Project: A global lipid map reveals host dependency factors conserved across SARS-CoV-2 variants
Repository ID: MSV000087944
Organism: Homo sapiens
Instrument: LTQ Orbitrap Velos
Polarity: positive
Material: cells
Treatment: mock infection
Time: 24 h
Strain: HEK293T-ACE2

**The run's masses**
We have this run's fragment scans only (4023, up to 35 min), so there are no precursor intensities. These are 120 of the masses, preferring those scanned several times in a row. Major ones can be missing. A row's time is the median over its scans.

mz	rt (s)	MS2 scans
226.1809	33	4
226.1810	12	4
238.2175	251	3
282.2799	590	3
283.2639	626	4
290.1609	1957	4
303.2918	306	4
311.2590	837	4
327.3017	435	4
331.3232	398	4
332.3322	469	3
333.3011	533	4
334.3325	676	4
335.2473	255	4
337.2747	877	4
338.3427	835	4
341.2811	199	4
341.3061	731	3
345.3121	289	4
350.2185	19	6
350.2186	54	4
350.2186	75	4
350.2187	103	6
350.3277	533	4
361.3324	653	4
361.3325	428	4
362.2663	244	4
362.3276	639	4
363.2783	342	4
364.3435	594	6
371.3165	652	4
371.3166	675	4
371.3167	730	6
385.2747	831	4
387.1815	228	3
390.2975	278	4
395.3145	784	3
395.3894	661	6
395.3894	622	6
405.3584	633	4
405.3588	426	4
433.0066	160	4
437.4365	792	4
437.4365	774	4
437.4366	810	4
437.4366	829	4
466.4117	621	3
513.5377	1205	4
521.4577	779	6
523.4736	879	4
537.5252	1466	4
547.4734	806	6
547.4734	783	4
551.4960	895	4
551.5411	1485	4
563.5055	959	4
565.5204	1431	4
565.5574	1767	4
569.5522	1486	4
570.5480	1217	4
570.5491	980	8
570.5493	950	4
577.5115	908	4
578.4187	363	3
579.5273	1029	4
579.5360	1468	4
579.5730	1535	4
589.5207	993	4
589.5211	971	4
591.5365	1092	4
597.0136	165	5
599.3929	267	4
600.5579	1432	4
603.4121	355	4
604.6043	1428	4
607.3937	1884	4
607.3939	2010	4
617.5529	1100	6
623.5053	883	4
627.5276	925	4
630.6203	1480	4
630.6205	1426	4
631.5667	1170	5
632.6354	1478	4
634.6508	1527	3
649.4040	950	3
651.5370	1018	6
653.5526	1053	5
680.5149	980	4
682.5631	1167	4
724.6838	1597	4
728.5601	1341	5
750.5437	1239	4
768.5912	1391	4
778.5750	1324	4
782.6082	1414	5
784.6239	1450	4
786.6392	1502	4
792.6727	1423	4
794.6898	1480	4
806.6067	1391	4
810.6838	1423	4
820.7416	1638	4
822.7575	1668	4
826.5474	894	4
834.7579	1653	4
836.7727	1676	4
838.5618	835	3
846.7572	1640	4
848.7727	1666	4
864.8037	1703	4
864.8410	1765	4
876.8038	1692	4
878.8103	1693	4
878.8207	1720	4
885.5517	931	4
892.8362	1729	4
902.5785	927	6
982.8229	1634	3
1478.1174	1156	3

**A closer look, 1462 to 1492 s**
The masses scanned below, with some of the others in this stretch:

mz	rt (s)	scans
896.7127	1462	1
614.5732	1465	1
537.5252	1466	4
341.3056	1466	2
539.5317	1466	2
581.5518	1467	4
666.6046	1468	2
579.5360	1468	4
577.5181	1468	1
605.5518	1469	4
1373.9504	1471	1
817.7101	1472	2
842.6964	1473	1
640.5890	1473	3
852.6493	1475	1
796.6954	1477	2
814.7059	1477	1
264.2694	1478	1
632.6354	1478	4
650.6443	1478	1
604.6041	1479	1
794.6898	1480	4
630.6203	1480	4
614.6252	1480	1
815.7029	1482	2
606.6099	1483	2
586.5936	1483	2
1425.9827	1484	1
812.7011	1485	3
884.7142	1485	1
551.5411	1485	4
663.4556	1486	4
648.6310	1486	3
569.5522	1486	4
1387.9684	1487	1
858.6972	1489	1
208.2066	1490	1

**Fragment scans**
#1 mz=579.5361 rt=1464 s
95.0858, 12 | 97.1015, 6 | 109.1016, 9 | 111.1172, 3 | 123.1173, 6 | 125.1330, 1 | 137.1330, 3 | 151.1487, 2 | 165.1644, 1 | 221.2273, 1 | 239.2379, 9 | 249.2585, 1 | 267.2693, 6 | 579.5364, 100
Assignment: Assigned ions: 267.2693 C18H35O+, 239.2379 C16H31O+, 109.1016 C8H13+, 95.0858 C7H11+. Best ion formula, uncertain: C37H71O4+.

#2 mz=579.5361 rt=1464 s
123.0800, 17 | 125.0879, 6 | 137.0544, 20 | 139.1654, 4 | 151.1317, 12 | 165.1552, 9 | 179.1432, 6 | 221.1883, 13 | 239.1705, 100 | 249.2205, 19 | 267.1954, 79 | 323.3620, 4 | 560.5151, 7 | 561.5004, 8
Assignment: Ion formula C37H71O4+; adduct and structure open. A better scan would help confirm this.

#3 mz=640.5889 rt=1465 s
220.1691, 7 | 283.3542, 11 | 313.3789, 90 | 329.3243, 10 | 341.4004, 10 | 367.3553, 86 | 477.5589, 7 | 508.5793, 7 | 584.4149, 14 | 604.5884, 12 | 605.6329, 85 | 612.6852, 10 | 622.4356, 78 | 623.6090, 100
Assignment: Best ion formula, uncertain: C39H78NO5+. Much of the strong signal is not assigned to this ion.

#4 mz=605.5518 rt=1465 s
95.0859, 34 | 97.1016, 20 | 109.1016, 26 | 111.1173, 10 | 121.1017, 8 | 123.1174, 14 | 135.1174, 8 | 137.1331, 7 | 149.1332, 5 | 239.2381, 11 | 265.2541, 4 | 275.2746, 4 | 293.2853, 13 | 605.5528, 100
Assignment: Fragments: 109.1016 C8H13+, 95.0859 C7H11+. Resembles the [M+H-H2O]+ spectrum of DG 34:1 (m/z 577.5190); the precursor differs by +C2H4. Ion formula C39H73O4+. The link is tentative.

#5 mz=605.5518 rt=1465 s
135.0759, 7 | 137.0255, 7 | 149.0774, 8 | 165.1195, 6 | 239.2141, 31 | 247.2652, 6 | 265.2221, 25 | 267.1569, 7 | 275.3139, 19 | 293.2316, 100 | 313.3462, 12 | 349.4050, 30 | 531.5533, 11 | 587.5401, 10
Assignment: Losses from the precursor: H2O to 587.5401, C2H2O3 to 531.5533. Fragments: 587.5401 C39H71O3+, 531.5533 C37H71O+, 313.3462 C21H45O+. Best ion formula, uncertain: C39H73O4+. Much of the strong signal is not assigned to this ion.

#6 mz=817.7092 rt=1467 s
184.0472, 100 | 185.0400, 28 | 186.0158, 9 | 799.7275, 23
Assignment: Best ion formula, uncertain: C47H96N2O6P+. What was isolated is the M+2 isotope of that ion.

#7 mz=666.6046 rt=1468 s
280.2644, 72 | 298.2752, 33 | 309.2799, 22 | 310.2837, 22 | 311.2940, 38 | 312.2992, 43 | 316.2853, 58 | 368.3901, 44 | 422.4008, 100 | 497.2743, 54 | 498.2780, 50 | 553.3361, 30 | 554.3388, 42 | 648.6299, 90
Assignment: Peaks explained: 422.4008 C27H52NO2+, 280.2644 C18H34NO+. Ion formula C41H80NO5+; adduct and structure open.

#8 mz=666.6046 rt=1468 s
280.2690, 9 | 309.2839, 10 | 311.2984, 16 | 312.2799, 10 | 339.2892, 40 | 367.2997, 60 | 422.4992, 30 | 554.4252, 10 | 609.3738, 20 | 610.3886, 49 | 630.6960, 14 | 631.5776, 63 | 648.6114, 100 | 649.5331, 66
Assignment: Best ion formula, uncertain: C41H80NO5+. Much of the strong signal is not assigned to this ion.

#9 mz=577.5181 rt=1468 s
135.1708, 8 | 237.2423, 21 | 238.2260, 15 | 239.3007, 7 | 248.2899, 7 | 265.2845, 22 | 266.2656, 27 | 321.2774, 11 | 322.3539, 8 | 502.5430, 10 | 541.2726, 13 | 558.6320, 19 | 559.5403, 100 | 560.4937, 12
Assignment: Best ion formula, uncertain: C37H69O4+. A better scan would help confirm this.

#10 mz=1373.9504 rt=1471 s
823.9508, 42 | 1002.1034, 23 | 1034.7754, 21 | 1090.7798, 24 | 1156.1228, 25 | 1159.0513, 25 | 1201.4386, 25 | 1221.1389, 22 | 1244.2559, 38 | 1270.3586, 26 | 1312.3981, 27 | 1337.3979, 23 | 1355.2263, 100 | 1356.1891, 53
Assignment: Best ion formula, uncertain: C75H139O17P2+. Another ion of the same compound would help confirm this. Much of the strong signal is not assigned to this ion.

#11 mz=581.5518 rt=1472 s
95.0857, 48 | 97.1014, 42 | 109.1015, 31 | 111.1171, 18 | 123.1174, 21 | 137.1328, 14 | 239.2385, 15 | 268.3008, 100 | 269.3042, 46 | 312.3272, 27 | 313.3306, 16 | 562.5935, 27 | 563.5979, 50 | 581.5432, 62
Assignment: Fragments with one fitting formula: 123.1174 C9H15+, 111.1171 C8H15+, 109.1015 C8H13+, 97.1014 C7H13+, 95.0857 C7H11+. No formula scored well. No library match.

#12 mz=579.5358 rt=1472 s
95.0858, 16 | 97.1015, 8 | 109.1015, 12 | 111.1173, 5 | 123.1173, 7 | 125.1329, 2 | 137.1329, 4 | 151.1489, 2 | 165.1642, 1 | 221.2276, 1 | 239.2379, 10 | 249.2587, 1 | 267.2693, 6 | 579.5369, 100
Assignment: Fragments: 239.2379 C16H31O+, 109.1015 C8H13+, 95.0858 C7H11+. Best ion formula, uncertain: C37H71O4+.

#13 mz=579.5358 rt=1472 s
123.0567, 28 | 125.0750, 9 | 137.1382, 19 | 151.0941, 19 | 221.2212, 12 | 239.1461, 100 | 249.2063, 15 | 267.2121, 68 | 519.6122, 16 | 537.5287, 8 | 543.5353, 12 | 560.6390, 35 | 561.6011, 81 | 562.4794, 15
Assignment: Ion formula C37H71O4+; adduct and structure open. A better scan would help confirm this. Much of the strong signal is not assigned to this ion.

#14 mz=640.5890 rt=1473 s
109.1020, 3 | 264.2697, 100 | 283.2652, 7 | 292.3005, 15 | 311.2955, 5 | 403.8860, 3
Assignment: Peaks explained: 292.3005 C20H38N+, 283.2652 C18H35O2+, 264.2697 C18H34N+. Likely the lipid Cer 39:1;O4 (C39H77NO5, [M+H]+).

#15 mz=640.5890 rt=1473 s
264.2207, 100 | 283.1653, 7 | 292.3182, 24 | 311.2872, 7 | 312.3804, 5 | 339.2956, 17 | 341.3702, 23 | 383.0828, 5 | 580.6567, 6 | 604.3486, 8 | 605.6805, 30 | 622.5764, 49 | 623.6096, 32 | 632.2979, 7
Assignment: Losses from the precursor: H2O to 622.5764. Best ion formula, uncertain: C39H78NO5+. A better scan would help confirm this. Much of the strong signal is not assigned to this ion.

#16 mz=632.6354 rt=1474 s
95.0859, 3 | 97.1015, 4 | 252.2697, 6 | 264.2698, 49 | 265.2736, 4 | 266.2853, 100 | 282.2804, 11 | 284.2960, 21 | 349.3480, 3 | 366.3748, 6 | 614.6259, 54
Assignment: Cer 18:1;O2/24:0, C42H83NO3, [M+H-H2O]+; ceramide by its class-specific fragments.

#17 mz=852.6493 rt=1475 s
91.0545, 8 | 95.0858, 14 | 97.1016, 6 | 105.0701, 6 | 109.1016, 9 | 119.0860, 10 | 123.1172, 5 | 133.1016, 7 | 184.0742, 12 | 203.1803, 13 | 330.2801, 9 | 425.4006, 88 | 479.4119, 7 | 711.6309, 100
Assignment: Ion formula C49H91NO8P+; adduct and structure open.

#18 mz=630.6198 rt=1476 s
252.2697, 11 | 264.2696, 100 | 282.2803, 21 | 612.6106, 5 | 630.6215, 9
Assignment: Peaks explained: 282.2803 C18H36NO+, 264.2696 C18H34N+. Lipid: Cer 18:1;O2/24:1 (C42H81NO3, [M+H-H2O]+).

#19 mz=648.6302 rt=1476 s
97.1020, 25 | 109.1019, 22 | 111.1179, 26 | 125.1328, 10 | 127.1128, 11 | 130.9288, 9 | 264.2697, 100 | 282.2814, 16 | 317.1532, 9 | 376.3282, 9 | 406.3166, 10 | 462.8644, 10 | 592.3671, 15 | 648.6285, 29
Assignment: Peaks explained: 264.2697 C18H34N+, 111.1179 C8H15+, 109.1019 C8H13+, 97.1020 C7H13+. Lipid: Cer 18:1;O2/24:1 (C42H81NO3, [M+H]+).

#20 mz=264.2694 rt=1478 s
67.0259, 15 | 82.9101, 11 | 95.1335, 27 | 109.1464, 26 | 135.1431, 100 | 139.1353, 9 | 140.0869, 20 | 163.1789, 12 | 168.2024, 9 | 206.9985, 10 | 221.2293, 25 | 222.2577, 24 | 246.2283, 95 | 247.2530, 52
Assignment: Best ion formula, uncertain: C18H34N+. Another ion of the same compound would help confirm this. Much of the strong signal is not assigned to this ion.

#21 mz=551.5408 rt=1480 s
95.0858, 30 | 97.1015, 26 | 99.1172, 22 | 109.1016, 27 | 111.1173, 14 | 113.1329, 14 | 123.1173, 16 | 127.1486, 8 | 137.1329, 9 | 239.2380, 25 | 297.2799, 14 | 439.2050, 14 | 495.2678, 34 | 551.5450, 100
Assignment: Best ion formula, uncertain: C36H71O3+. Another ion of the same compound would help confirm this.

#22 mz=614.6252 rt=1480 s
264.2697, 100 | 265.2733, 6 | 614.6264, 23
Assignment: Appears at about the same time as scan 16, and together they fit one molecule, C42H83NO3, as [M+H-H2O]+ there and [M+H-2H2O]+ here. The ion is then C42H80NO+.

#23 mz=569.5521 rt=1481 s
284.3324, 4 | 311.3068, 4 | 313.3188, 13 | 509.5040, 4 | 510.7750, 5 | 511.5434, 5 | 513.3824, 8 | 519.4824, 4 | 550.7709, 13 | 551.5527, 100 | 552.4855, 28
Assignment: Best ion formula, uncertain: C36H73O4+. A better scan would help confirm this. Much of the strong signal is not assigned to this ion.

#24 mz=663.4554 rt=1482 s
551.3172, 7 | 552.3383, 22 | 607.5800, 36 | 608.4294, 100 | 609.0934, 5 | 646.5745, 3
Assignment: Ion formula C42H64O4P+; adduct and structure open. A better scan would help confirm this.

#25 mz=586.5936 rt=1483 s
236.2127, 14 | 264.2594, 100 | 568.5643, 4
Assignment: Best ion formula, uncertain: C40H76NO+. A better scan would help confirm this. Much of the strong signal is not assigned to this ion.

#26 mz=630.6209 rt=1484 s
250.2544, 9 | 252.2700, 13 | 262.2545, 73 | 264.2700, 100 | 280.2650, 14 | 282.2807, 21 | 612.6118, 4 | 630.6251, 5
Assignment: Level 3: Cer 42:2;O2 | C42H81NO3 | [M+H-H2O]+.

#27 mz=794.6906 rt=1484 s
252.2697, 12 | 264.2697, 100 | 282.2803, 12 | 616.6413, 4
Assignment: Assigned product ions: 616.6413 C42H82NO+, 282.2803 C18H36NO+, 264.2697 C18H34N+, 252.2697 C17H34N+. Ion C48H92NO7+, likely [M+H-H2O]+ of C48H93NO8; structure open. Likely class: Sphingolipids.

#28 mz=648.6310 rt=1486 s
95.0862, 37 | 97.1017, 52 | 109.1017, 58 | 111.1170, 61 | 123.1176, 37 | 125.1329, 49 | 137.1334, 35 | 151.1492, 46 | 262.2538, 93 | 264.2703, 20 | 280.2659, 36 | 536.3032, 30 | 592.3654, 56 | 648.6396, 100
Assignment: Fragments: 262.2538 C18H32N+, 111.1170 C8H15+, 109.1017 C8H13+, 97.1017 C7H13+. Ion C42H82NO3+, likely [M+H]+ of C42H81NO3; structure open.

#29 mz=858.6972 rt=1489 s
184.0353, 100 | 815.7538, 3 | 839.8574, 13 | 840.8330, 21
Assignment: Best ion formula, uncertain: C49H97NO8P+. A better scan would help confirm this.

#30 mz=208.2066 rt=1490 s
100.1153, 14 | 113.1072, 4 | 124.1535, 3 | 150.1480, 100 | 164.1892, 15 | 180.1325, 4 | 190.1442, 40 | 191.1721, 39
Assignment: Best ion formula, uncertain: C14H26N+. Much of the strong signal is not assigned to this ion.

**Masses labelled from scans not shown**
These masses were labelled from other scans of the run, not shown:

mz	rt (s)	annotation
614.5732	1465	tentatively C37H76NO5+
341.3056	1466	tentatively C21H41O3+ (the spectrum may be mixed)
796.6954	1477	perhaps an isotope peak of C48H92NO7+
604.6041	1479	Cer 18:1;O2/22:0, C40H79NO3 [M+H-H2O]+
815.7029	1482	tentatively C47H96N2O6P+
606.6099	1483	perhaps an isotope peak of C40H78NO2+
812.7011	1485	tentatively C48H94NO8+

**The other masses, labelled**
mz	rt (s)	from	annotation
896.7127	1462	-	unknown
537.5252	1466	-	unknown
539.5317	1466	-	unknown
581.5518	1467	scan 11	unknown
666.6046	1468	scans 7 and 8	C41H80NO5+
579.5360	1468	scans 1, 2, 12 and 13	tentatively C37H71O4+
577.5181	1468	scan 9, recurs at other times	tentatively C37H69O4+ (perhaps background, or a peak's tail)
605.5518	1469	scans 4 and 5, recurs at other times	C39H73O4+ (perhaps background, or a peak's tail)
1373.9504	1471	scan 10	tentatively C75H139O17P2+ (the spectrum may be mixed)
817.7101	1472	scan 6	perhaps an isotope peak of C47H96N2O6P+
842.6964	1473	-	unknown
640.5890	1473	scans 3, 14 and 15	likely Cer 39:1;O4, C39H77NO5 [M+H]+
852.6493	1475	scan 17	C49H91NO8P+
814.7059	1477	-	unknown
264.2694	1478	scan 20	tentatively C18H34N+ (the spectrum may be mixed)
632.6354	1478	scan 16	Cer 18:1;O2/24:0, C42H83NO3 [M+H-H2O]+
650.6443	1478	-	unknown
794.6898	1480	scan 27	probably C48H93NO8 [M+H-H2O]+
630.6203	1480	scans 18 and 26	Cer 18:1;O2/24:1, C42H81NO3 [M+H-H2O]+
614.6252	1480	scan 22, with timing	probably [M+H-2H2O]+ of the molecule that gives 632.6354 (Cer 18:1;O2/24:0)
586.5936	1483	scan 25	tentatively C40H76NO+ (the spectrum may be mixed)
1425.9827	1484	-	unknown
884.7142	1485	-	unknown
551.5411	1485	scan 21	tentatively C36H71O3+
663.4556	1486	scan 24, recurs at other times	probably C42H64O4P+ (perhaps background, or a peak's tail)
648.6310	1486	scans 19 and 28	Cer 18:1;O2/24:1, C42H81NO3 [M+H]+
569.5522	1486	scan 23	tentatively C36H73O4+ (the spectrum may be mixed)
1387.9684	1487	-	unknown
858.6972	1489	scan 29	tentatively C49H97NO8P+
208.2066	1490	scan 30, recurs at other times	tentatively C14H26N+ (the spectrum may be mixed) (perhaps background, or a peak's tail)

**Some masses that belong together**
- At 1478 s, 2 masses probably come from one molecule, Cer 18:1;O2/24:0 (C42H83NO3): 632.6354 [M+H-H2O]+ and 614.6252 [M+H-2H2O]+.